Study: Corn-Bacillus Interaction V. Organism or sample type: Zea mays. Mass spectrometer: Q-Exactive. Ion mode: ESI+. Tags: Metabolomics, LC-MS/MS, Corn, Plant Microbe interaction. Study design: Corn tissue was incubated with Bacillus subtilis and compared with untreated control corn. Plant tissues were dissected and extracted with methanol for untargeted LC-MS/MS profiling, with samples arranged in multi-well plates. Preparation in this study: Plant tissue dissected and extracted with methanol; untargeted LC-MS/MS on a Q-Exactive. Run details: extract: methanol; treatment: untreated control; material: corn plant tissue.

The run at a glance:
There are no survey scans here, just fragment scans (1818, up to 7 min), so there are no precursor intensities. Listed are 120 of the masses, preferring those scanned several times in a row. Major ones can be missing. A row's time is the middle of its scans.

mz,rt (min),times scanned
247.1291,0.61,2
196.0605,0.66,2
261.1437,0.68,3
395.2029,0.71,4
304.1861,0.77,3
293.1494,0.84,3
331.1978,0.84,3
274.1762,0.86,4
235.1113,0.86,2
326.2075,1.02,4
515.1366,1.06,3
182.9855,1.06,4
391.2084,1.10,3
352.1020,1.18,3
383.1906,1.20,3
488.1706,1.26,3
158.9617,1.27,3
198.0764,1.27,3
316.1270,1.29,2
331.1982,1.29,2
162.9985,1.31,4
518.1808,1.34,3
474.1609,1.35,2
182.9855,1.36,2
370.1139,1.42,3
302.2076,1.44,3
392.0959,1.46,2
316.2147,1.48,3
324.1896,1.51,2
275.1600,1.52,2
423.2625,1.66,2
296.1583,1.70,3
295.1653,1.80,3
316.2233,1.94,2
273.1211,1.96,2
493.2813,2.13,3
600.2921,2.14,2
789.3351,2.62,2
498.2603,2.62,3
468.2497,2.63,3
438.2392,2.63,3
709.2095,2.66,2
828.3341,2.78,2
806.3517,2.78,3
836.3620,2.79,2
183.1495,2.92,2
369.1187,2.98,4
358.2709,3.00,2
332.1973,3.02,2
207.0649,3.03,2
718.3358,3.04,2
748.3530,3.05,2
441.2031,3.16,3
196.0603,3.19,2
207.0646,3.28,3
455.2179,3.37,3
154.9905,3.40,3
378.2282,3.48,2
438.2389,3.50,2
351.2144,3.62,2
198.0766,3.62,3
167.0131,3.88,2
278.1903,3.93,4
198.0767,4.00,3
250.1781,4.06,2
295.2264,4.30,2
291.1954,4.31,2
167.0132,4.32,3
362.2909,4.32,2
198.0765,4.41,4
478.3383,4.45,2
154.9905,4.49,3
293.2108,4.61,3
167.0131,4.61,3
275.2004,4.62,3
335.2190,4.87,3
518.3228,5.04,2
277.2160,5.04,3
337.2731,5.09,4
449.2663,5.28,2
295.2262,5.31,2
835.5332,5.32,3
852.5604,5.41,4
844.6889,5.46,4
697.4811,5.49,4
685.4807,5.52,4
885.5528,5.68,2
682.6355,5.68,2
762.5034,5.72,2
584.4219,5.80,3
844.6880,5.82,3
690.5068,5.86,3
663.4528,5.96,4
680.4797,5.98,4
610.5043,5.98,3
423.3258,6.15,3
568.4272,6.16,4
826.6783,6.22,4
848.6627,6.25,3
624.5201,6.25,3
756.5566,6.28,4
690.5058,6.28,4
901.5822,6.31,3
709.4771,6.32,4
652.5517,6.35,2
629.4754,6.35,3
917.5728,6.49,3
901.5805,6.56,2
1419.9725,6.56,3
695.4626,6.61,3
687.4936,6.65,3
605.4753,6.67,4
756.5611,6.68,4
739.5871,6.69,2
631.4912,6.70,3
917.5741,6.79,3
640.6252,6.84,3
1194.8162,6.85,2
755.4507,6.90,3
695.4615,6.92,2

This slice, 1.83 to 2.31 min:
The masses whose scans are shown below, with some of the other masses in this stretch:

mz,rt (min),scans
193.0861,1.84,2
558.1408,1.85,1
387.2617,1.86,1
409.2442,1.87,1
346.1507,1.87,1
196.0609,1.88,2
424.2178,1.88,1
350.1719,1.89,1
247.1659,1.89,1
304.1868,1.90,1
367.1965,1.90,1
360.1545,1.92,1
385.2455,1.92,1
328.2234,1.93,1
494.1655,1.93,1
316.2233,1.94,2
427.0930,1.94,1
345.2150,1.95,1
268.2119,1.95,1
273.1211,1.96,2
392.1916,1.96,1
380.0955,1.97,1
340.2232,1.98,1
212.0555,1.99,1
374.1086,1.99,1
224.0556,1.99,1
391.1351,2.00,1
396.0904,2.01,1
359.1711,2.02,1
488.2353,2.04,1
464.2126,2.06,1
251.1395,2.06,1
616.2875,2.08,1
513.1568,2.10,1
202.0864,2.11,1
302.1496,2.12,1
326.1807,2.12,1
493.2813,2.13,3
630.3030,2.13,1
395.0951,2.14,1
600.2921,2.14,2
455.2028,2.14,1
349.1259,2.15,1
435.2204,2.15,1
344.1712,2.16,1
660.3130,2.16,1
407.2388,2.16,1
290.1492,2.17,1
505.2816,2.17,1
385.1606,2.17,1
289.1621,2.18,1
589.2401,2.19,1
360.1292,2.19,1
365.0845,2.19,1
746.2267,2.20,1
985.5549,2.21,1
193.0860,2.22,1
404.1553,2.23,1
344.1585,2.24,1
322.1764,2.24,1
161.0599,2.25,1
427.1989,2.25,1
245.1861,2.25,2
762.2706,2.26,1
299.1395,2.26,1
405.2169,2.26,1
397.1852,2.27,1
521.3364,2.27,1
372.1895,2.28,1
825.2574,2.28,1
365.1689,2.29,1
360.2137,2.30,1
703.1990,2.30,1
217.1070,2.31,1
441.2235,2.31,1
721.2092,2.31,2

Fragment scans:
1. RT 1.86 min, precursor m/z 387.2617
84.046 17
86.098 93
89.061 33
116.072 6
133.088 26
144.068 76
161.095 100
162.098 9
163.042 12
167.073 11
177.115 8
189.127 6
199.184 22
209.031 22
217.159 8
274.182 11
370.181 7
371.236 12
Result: C18H35N4O5+; most likely C18H34N4O5 as [M+H]+. No structure assigned.
Assigned peaks:
  274.182 = C17H24NO2+
  217.159 = C15H21O+
  189.127 = C13H17O+
  167.073 = C12H9N+•
  144.068 = C9H8N2+•

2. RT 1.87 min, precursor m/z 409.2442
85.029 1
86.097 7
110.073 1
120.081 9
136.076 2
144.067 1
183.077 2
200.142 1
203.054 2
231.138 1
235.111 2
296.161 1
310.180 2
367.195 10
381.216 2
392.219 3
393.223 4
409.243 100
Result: Elutes with scan 1, and together they fit one molecule, C18H34N4O5, as [M+H]+ there and [M+Na]+ here. So this ion is probably C18H34N4NaO5+.
Assigned peaks:
  409.243 = C18H34N4NaO5+ (precursor)
  393.223 = C18H32N3NaO5+•
  367.195 = C15H28N4NaO5+ (C3H6 lost)
  231.138 = C15H19O2+
  200.142 = C12H19NNa+
  183.077 = C8H11N2O3+
  144.067 = C9H8N2+•
  136.076 = C8H10NO+
  120.081 = C8H10N+
  86.097 = C5H12N+
  85.029 = C4H5O2+

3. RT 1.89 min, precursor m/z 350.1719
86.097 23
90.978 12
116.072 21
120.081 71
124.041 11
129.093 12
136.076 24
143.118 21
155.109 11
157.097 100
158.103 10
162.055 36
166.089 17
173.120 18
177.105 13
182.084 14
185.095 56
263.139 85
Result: Best ion formula, uncertain: C17H24N3O5+.
Assigned peaks:
  263.139 = C14H19N2O3+ (C3H5NO2 lost)
  182.084 = C12H10N2+•
  173.120 = C12H15N+•
  162.055 = C9H8NO2+ (C8H16N2O3 lost)
  157.097 = C7H13N2O2+ (C10H11NO3 lost)
  143.118 = C7H15N2O+
  136.076 = C8H10NO+
  120.081 = C8H10N+
  86.097 = C5H12N+

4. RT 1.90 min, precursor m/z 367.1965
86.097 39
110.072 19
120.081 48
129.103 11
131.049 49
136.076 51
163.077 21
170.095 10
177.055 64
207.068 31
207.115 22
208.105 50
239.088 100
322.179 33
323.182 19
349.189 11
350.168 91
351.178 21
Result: Precursor loses NH3 to 350.168. By mass alone: 129.103 C6H13N2O+, 120.081 C8H10N+, 86.097 C5H12N+. Often a marker: 120.081 (phenylalanine immonium), 86.097 (leucine or isoleucine immonium); isomers are possible.

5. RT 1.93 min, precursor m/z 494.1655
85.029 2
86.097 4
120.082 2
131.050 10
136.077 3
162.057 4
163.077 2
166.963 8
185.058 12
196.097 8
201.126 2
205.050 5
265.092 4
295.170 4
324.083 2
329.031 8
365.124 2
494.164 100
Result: Precursor loses C5H7NO3 to 365.124. By mass alone: 136.077 C8H10NO+, 120.082 C8H10N+, 86.097 C5H12N+, 85.029 C4H5O2+. Often a marker: 136.077 (tyrosine immonium), 120.082 (phenylalanine immonium), 86.097 (leucine or isoleucine immonium); isomers are possible.

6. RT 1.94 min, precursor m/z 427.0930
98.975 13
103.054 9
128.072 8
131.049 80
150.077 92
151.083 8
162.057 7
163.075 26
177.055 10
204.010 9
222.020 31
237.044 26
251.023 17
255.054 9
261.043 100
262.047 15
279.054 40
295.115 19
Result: By mass alone: 103.054 C8H7+.

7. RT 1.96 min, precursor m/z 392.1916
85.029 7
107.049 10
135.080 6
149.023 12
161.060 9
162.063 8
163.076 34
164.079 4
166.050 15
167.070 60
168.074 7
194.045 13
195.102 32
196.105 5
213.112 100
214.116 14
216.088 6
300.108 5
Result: [M+NH4]+ of C17H26O9; a weak lead is Dihydrosyringin, COc1cc(CCCO)cc(OC)c1OC1OC(CO)C(O)C(O)C1O or something close to it.
Assigned peaks:
  216.088 = C9H14NO5+ (C8H16O4 lost)
  213.112 = C11H17O4+ (C6H13NO5 lost)
  195.102 = C11H15O3+ (C6H15NO6 lost)
  194.045 = C9H8NO4+
  167.070 = C9H11O3+
  166.050 = C8H8NO3+
  163.076 = C10H11O2+
  161.060 = C10H9O2+
  149.023 = C8H5O3+
  135.080 = C9H11O+
  107.049 = C7H7O+
  85.029 = C4H5O2+

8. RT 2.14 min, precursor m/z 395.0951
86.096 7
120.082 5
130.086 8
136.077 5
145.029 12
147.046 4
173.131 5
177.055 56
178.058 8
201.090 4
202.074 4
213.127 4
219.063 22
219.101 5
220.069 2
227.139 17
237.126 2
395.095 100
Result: Precursor loses C6H8O6 to 219.063. By mass alone: 86.096 C5H12N+.

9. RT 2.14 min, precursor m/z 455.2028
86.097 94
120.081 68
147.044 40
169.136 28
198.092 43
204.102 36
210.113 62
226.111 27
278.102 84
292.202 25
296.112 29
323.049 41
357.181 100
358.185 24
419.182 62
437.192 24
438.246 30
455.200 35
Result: C21H31N2O9+; most likely C21H30N2O9 as [M+H]+. No structure assigned. This scan alone may not settle the call.
Assigned peaks:
  455.200 = C21H31N2O9+ (precursor)
  437.192 = C21H29N2O8+ (H2O lost)
  419.182 = C21H27N2O7+ (2 H2O lost)
  357.181 = C20H25N2O4+
  296.112 = C14H18NO6+ (C7H13NO3 lost)
  292.202 = C18H28O3+•
  278.102 = C14H16NO5+ (C7H15NO4 lost)
  226.111 = C14H14N2O+•
  210.113 = C11H16NO3+
  204.102 = C12H14NO2+
  198.092 = C13H12NO+
  147.044 = C9H7O2+
  120.081 = C8H10N+
  86.097 = C5H12N+

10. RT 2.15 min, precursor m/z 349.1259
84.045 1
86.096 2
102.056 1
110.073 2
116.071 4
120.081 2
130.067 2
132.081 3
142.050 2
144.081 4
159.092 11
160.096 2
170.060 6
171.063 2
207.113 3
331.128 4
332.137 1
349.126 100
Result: By mass alone: 159.092 C10H11N2+, 144.081 C10H10N+, 142.050 C6H8NO3+, 132.081 C9H10N+, 120.081 C8H10N+, 116.071 C5H10NO2+, 102.056 C4H8NO2+, 86.096 C5H12N+, 84.045 C4H6NO+. Often a marker: 159.092 (tryptophan immonium), 120.081 (phenylalanine immonium), 86.096 (leucine or isoleucine immonium); isomers are possible.

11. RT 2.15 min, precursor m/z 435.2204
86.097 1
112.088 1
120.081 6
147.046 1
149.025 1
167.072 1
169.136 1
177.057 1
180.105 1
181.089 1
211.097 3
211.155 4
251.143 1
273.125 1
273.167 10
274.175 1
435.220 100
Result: Precursor loses C6H10O5 to 273.167. By mass alone: 120.081 C8H10N+, 86.097 C5H12N+. Often a marker: 120.081 (phenylalanine immonium); isomers are possible. Tentative formulas, best first: C25H31N4OS+ 0.15.

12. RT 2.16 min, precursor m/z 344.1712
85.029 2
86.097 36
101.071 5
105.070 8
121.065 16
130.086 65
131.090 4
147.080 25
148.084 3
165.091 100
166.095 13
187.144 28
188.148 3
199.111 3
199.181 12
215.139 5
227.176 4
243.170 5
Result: By mass alone: 105.070 C8H9+, 101.071 C4H9N2O+, 86.097 C5H12N+. Often a marker: 86.097 (leucine or isoleucine immonium); isomers are possible.

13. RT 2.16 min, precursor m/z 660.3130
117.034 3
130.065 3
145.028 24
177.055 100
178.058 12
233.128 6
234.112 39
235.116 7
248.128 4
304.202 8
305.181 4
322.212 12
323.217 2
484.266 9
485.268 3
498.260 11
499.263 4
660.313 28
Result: C33H46N3O11+; most likely C33H45N3O11 as [M+H]+. No structure assigned.
Assigned peaks:
  660.313 = C33H46N3O11+ (precursor)
  498.260 = C27H36N3O6+ (C6H10O5 lost)
  484.266 = C23H38N3O8+ (C10H8O3 lost)
  322.212 = C17H28N3O3+
  304.202 = C17H26N3O2+
  234.112 = C13H16NO3+
  233.128 = C13H17N2O2+
  177.055 = C10H9O3+
  145.028 = C9H5O2+
Possible structures for C33H45N3O11 [M+H]+ (probability):
  COc1cc(C=CC(=O)NCCCNCCCCNC(=O)C=Cc2ccc(OC3OC(CO)C(O)C(O)C3O)c(OC)c2)ccc1O (in silico), p=0.06
  COc1cc(C=CC(=O)NCCCCNCCCNC(=O)C=Cc2ccc(OC3OC(CO)C(O)C(O)C3O)c(OC)c2)ccc1O (in silico), p=0.04
  other, p=0.90

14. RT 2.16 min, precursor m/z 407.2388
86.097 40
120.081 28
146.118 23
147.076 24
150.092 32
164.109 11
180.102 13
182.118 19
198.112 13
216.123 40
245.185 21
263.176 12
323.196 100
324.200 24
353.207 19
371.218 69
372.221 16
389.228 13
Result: Precursor loses H2O to 389.228, 2 H2O to 371.218, 3 H2O to 353.207, C6H10O5 to 245.185. Tentative formulas, best first: C18H35N2O8+ 0.63. The first would be C18H34N2O8 as [M+H]+. Under C18H35N2O8+: fragments: 389.228 C18H33N2O7+, 371.218 C18H31N2O6+, 353.207 C18H29N2O5+, 323.196 C17H27N2O4+, 263.176 C15H23N2O2+, 245.185 C12H25N2O3+, 216.123 C10H18NO4+, 198.112 C10H16NO3+, 182.118 C10H16NO2+, 180.102 C10H14NO2+, 150.092 C9H12NO+, 147.076 C5H11N2O3+, 146.118 C7H16NO2+, 120.081 C8H10N+, 86.097 C5H12N+.

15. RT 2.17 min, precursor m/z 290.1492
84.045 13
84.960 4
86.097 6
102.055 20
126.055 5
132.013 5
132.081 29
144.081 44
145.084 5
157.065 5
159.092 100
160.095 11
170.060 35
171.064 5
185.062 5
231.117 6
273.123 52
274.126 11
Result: C15H20N3O3+; most likely C15H19N3O3 as [M+H]+. No structure assigned.
Assigned peaks:
  273.123 = C15H17N2O3+ (NH3 lost)
  170.060 = C11H8NO+ (C4H12N2O2 lost)
  159.092 = C10H11N2+ (C5H9NO3 lost)
  157.065 = C11H9O+ (C4H11N3O2 lost)
  144.081 = C10H10N+ (C5H10N2O3 lost)
  132.081 = C9H10N+ (C6H10N2O3 lost)
  126.055 = C6H8NO2+ (C9H12N2O lost)
  102.055 = C4H8NO2+ (C11H12N2O lost)
  86.097 = C5H12N+
  84.045 = C4H6NO+
Possible structures for C15H19N3O3 [M+H]+ (probability):
  CC(C)(NC(=O)C(N)Cc1c[nH]c2ccccc12)C(=O)O, p=0.21
  COC(=O)C(C)NC(=O)C(N)Cc1c[nH]c2ccccc12, p=0.07
  other, p=0.72

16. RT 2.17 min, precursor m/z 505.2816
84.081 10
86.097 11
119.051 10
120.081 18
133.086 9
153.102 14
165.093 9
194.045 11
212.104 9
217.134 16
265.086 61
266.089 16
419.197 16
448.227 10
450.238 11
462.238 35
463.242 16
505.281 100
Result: Best ion formula, uncertain: C29H37N4O4+.
Assigned peaks:
  505.281 = C29H37N4O4+ (precursor)
  462.238 = C27H32N3O4+ (C2H5N lost)
  450.238 = C26H32N3O4+ (C3H5N lost)
  419.197 = C25H27N2O4+ (C4H10N2 lost)
  265.086 = C17H13O3+
  217.134 = C13H17N2O+
  212.104 = C9H14N3O3+
  194.045 = C9H8NO4+
  153.102 = C8H13N2O+
  120.081 = C8H10N+
  86.097 = C5H12N+
  84.081 = C5H10N+

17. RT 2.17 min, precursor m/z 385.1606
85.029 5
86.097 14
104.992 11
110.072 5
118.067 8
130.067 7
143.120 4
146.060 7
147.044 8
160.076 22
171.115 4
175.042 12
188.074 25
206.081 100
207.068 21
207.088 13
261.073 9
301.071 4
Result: C17H25N2O8+; most likely C17H21NO8 as [M+NH4]+. No structure assigned.
Assigned peaks:
  261.073 = C9H13N2O7+ (C8H12O lost)
  207.088 = C8H15O6+ (C9H10N2O2 lost)
  207.068 = C14H9NO+•
  206.081 = C11H12NO3+ (C6H13NO5 lost)
  160.076 = C10H10NO+
  147.044 = C9H7O2+
  146.060 = C9H8NO+
  86.097 = C5H12N+
  85.029 = C4H5O2+

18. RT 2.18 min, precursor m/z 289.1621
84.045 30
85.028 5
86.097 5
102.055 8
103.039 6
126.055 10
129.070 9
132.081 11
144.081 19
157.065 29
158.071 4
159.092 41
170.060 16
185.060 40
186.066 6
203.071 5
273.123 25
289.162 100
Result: By mass alone: 132.081 C9H10N+, 129.070 C10H9+, 102.055 C4H8NO2+, 86.097 C5H12N+, 85.028 C4H5O2+, 84.045 C4H6NO+. Often a marker: 84.045 (glutamate or glutamine fragment); isomers are possible.

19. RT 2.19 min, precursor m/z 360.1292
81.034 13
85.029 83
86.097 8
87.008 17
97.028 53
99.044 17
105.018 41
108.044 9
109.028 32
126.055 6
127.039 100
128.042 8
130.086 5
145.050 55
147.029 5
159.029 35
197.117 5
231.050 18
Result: [M+NH4]+ of C15H18O9; probably O=C(O)CC(=O)OCC1OC(Oc2ccccc2)C(O)C(O)C1O or a near isomer.
Assigned peaks:
  231.050 = C9H11O7+ (C6H11NO2 lost)
  197.117 = C11H17O3+ (C4H5NO6 lost)
  159.029 = C6H7O5+
  147.029 = C5H7O5+
  145.050 = C6H9O4+
  127.039 = C6H7O3+
  109.028 = C6H5O2+
  105.018 = C3H5O4+
  99.044 = C5H7O2+
  97.028 = C5H5O2+
  87.008 = C3H3O3+
  85.029 = C4H5O2+
  81.034 = C5H5O+

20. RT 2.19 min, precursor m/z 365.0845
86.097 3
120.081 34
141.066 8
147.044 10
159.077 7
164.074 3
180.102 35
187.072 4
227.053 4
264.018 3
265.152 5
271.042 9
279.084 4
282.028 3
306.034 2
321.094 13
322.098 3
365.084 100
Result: Elutes with scan 19, and the two masses fit one molecule, C15H18O9, as [M+NH4]+ there and [M+Na]+ here. Going by this scan only: Precursor loses CO2 to 321.094, C3H2O3 to 279.084. By mass alone: 120.081 C8H10N+, 86.097 C5H12N+. Often a marker: 120.081 (phenylalanine immonium); isomers are possible.

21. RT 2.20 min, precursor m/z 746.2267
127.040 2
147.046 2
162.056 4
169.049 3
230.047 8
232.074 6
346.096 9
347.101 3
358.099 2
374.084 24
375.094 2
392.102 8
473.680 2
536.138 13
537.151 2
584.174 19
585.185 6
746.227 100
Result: Best ion formula, uncertain: C33H41NNaO17+. This scan alone may not settle the call.
Assigned peaks:
  746.227 = C33H41NNaO17+ (precursor)
  584.174 = C27H31NNaO12+ (C6H10O5 lost)
  375.094 = C15H19O11+
  358.099 = C11H20NO12+
  169.049 = C8H9O4+
  162.056 = C9H8NO2+
  127.040 = C6H7O3+

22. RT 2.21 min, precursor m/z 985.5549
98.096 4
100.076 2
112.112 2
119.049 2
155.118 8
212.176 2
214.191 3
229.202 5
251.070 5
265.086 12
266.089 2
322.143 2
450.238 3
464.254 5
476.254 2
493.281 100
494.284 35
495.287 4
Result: Best ion formula, uncertain: C56H73N8O8+.
Assigned peaks:
  251.070 = C16H11O3+
  229.202 = C11H25N4O+
  155.118 = C8H15N2O+

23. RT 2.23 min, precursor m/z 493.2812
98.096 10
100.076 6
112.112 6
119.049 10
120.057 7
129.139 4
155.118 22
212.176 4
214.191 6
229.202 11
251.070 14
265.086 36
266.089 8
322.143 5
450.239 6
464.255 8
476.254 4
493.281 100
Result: [M+H]+ of C28H36N4O4; a weak lead is O=C1C2c3cc(ccc3OC2c2ccc(O)cc2)C2CC(O)=NCCCN1CCCCNCCCN2 or something close to it.
Assigned peaks:
  493.281 = C28H37N4O4+ (precursor)
  476.254 = C28H34N3O4+ (NH3 lost)
  464.255 = C27H34N3O4+ (CH3N lost)
  450.239 = C26H32N3O4+ (C2H5N lost)
  322.143 = C20H20NO3+ (C8H17N3O lost)
  265.086 = C17H13O3+
  251.070 = C16H11O3+
  229.202 = C11H25N4O+
  214.191 = C11H24N3O+
  212.176 = C11H22N3O+
  155.118 = C8H15N2O+
  129.139 = C7H17N2+
  120.057 = C8H8O+•
  119.049 = C8H7O+
  112.112 = C7H14N+
  100.076 = C5H10NO+
  98.096 = C6H12N+
Possible structures for C28H36N4O4 [M+H]+ (probability):
  O=C1C2c3cc(ccc3OC2c2ccc(O)cc2)C2CC(O)=NCCCN1CCCCNCCCN2, p=0.35
  O=C1CC2NCCCNCCCCN(CCCN1)C(=O)C=Cc1ccc(O)c(c1)Oc1ccc2cc1, p=0.12
  O=C1CC2NCCCNCCCCN(CCCN1)C(=O)C1c3c(cccc32)OC1c1ccc(O)cc1, p=0.11
  O=C1CC2NCCCCNCCCN(CCCN1)C(=O)C1c3cc2ccc3OC1c1ccc(O)cc1, p=0.06
  other, p=0.36

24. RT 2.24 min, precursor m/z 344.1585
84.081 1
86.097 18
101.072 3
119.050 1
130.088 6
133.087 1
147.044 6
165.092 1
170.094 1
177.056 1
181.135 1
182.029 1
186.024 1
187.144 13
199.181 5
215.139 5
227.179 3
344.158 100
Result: C16H23N3NaO4+; most likely C16H23N3O4 as [M+Na]+. No structure assigned. Another ion of the same compound would help confirm this.
Assigned peaks:
  344.158 = C16H23N3NaO4+ (precursor)
  187.144 = C9H19N2O2+ (C7H4NNaO2 lost)
  170.094 = C10H13NNa+ (C6H10N2O4 lost)
  147.044 = C9H7O2+ (C7H16N3NaO2 lost)
  119.050 = C8H7O+
  101.072 = C4H9N2O+
  86.097 = C5H12N+
  84.081 = C5H10N+

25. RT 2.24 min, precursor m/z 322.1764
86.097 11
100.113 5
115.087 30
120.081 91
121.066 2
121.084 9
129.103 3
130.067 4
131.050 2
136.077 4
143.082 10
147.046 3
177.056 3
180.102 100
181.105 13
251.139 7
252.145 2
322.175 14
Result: Appears at about the same time as scan 24, and the two masses fit one molecule, C16H23N3O4, as [M+Na]+ there and [M+H]+ here. That would make the ion C16H24N3O4+.
Assigned peaks:
  322.175 = C16H24N3O4+ (precursor)
  251.139 = C13H19N2O3+ (C3H5NO lost)
  180.102 = C10H14NO2+ (C6H10N2O2 lost)
  143.082 = C6H11N2O2+ (C10H13NO2 lost)
  120.081 = C8H10N+
  115.087 = C5H11N2O+
  100.113 = C6H14N+
  86.097 = C5H12N+
Possible structures for C16H23N3O4 [M+H]+ (probability):
  COC(=O)C(Cc1ccccc1)NC(=O)C(C)NC(=O)C(C)N (in silico), p=0.21
  other, p=0.79

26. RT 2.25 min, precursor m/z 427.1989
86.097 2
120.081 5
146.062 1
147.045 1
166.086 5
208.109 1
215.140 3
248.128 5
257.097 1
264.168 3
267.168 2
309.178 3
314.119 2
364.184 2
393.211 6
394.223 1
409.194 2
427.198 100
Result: Precursor loses H2S to 393.211. By mass alone: 120.081 C8H10N+, 86.097 C5H12N+. Often a marker: 120.081 (phenylalanine immonium), 86.097 (leucine or isoleucine immonium); isomers are possible.

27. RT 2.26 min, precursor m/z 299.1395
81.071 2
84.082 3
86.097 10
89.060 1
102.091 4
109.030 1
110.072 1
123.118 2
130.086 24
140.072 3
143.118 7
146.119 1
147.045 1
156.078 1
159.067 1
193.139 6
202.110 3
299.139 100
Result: C12H24N2NaO3S+; most likely C12H24N2O3S as [M+Na]+. No structure assigned. Class: Carboxylic acids and derivatives. Another ion of the same compound would help confirm this.
Assigned peaks:
  299.139 = C12H24N2NaO3S+ (precursor)
  143.118 = C7H15N2O+ (C5H9NaO2S lost)
  130.086 = C6H12NO2+ (C6H12NNaOS lost)
  102.091 = C5H12NO+ (C7H12NNaO2S lost)
  86.097 = C5H12N+
  84.082 = C5H10N+
  81.071 = C6H9+

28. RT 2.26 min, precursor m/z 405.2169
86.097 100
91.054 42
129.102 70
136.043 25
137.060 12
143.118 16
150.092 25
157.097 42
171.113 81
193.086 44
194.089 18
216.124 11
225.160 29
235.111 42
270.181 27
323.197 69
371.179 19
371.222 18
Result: By mass alone: 91.054 C7H7+, 86.097 C5H12N+. Often a marker: 91.054 (benzyl or tropylium), 86.097 (leucine or isoleucine immonium); isomers are possible. Tentative formulas, best first: C17H33N4O5S+ 0.08.

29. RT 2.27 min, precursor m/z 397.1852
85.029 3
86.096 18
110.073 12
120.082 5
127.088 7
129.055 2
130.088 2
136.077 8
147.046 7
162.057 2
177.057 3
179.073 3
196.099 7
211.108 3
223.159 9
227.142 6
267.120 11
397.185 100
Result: By mass alone: 129.055 C6H9O3+, 120.082 C8H10N+, 86.096 C5H12N+, 85.029 C4H5O2+. Often a marker: 120.082 (phenylalanine immonium), 86.096 (leucine or isoleucine immonium); isomers are possible.

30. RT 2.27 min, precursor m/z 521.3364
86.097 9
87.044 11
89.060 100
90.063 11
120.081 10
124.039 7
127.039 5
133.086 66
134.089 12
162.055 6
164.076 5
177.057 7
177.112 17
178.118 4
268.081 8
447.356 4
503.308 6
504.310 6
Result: Likely undecaethylene glycol, OCCOCCOCCOCCOCCOCCOCCOCCOCCOCCOCCO (C22H46O12, [M+NH4]+). The selected precursor is its M+1 isotope peak.

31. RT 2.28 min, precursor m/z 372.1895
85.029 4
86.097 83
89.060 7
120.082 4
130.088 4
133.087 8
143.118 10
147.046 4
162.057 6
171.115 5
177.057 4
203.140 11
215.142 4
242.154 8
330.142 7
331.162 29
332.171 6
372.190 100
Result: C18H27N3NaO4+; most likely C18H27N3O4 as [M+Na]+. No structure assigned. Another ion of the same compound would help confirm this.
Assigned peaks:
  372.190 = C18H27N3NaO4+ (precursor)
  331.162 = C16H24N2NaO4+ (C2H3N lost)
  330.142 = C15H21N3NaO4+ (C3H6 lost)
  242.154 = C16H20NO+ (C2H7N2NaO3 lost)
  215.142 = C15H19O+ (C3H8N3NaO3 lost)
  143.118 = C7H15N2O+
  86.097 = C5H12N+
  85.029 = C4H5O2+

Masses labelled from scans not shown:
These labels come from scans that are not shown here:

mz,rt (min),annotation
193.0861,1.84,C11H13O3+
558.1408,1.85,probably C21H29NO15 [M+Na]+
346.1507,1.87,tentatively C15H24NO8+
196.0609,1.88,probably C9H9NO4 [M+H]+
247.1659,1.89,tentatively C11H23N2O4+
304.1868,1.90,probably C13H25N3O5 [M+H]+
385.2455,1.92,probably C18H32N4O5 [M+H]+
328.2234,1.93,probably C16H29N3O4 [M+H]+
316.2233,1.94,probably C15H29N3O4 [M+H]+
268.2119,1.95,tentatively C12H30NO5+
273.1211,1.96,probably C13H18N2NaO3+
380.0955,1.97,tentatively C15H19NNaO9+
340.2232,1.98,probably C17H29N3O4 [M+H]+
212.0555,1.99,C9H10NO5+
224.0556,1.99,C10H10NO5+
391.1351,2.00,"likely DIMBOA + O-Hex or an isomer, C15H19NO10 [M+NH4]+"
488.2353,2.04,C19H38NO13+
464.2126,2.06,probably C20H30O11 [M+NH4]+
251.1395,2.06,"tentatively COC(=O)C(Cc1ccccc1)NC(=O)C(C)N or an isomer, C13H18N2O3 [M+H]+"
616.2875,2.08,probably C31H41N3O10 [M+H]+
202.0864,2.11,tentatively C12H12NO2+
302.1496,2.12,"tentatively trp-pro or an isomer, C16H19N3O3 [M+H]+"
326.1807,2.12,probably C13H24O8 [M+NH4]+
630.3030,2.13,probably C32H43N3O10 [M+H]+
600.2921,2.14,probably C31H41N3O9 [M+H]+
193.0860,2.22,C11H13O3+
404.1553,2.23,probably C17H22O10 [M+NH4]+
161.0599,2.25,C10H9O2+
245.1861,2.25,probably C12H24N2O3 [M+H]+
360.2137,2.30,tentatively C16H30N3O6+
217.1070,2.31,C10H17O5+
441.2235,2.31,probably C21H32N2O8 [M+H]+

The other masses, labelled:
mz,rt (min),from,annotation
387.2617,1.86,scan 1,probably C18H34N4O5 [M+H]+
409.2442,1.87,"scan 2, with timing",probably [M+Na]+ of the molecule that gives 387.2617 (C18H34N4O5)
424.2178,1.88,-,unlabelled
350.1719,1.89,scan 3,tentatively C17H24N3O5+
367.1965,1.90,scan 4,unlabelled
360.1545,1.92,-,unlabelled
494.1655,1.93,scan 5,unlabelled
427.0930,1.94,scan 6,unlabelled
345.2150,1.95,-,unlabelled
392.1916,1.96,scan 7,"tentatively Dihydrosyringin or an isomer, C17H26O9 [M+NH4]+"
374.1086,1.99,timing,probably [M+H]+ of the molecule that gives 391.1351 (likely DIMBOA + O-Hex or an isomer)
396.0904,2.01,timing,probably [M+Na]+ of the molecule that gives 391.1351 (likely DIMBOA + O-Hex or an isomer)
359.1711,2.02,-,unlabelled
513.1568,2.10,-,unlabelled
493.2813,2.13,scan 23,"tentatively O=C1C2c3cc(ccc3OC2c2ccc(O)cc2)C2CC(O)=NCCCN1CCCCNCCCN2 or an isomer, C28H36N4O4 [M+H]+"
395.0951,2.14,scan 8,unlabelled
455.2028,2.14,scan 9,probably C21H30N2O9 [M+H]+
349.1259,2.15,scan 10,unlabelled
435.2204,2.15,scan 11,unlabelled
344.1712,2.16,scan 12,unlabelled
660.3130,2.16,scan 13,probably C33H45N3O11 [M+H]+
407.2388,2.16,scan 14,unlabelled
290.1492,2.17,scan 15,probably C15H19N3O3 [M+H]+
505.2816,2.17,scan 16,tentatively C29H37N4O4+
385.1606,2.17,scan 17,probably C17H21NO8 [M+NH4]+
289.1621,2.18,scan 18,unlabelled
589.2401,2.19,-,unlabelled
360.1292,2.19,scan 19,"likely O=C(O)CC(=O)OCC1OC(Oc2ccccc2)C(O)C(O)C1O or an isomer, C15H18O9 [M+NH4]+"
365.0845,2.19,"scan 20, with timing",probably [M+Na]+ of the molecule that gives 360.1292 (likely O=C(O)CC(=O)OCC1OC(Oc2ccccc2)C(O)C(O)C1O or an isomer)
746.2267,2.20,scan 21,tentatively C33H41NNaO17+
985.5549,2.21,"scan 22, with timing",probably [2M+H]+ of the molecule that gives 493.2813 (C28H36N4O4)
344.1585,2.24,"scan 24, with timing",probably [M+Na]+ of the molecule that gives 322.1764 (C16H23N3O4)
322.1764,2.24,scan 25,probably C16H23N3O4 [M+H]+
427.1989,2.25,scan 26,unlabelled
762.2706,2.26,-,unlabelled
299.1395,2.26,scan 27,probably C12H24N2O3S [M+Na]+
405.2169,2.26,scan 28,unlabelled
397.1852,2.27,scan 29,unlabelled
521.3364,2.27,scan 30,perhaps an isotope peak of C22H50NO12+
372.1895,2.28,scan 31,probably C18H27N3O4 [M+Na]+
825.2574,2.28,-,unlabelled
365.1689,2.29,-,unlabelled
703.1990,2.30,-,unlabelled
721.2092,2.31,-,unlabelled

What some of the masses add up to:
- At 1.86 min, 2 masses probably come from one molecule, C18H34N4O5: 387.2617 [M+H]+ and 409.2442 [M+Na]+.
- At 2.00 min, 3 masses probably come from one molecule, likely DIMBOA + O-Hex or an isomer (C15H19NO10): 391.1351 [M+NH4]+, 374.1086 [M+H]+ and 396.0904 [M+Na]+.
- At 2.13 min, 2 masses probably come from one molecule, tentatively O=C1C2c3cc(ccc3OC2c2ccc(O)cc2)C2CC(O)=NCCCN1CCCCNCCCN2 or an isomer (C28H36N4O4): 493.2813 [M+H]+ and 985.5549 [2M+H]+.
- At 2.19 min, 2 masses probably come from one molecule, likely O=C(O)CC(=O)OCC1OC(Oc2ccccc2)C(O)C(O)C1O or an isomer (C15H18O9): 360.1292 [M+NH4]+ and 365.0845 [M+Na]+.
- At 2.24 min, 2 masses probably come from one molecule, C16H23N3O4: 322.1764 [M+H]+ and 344.1585 [M+Na]+.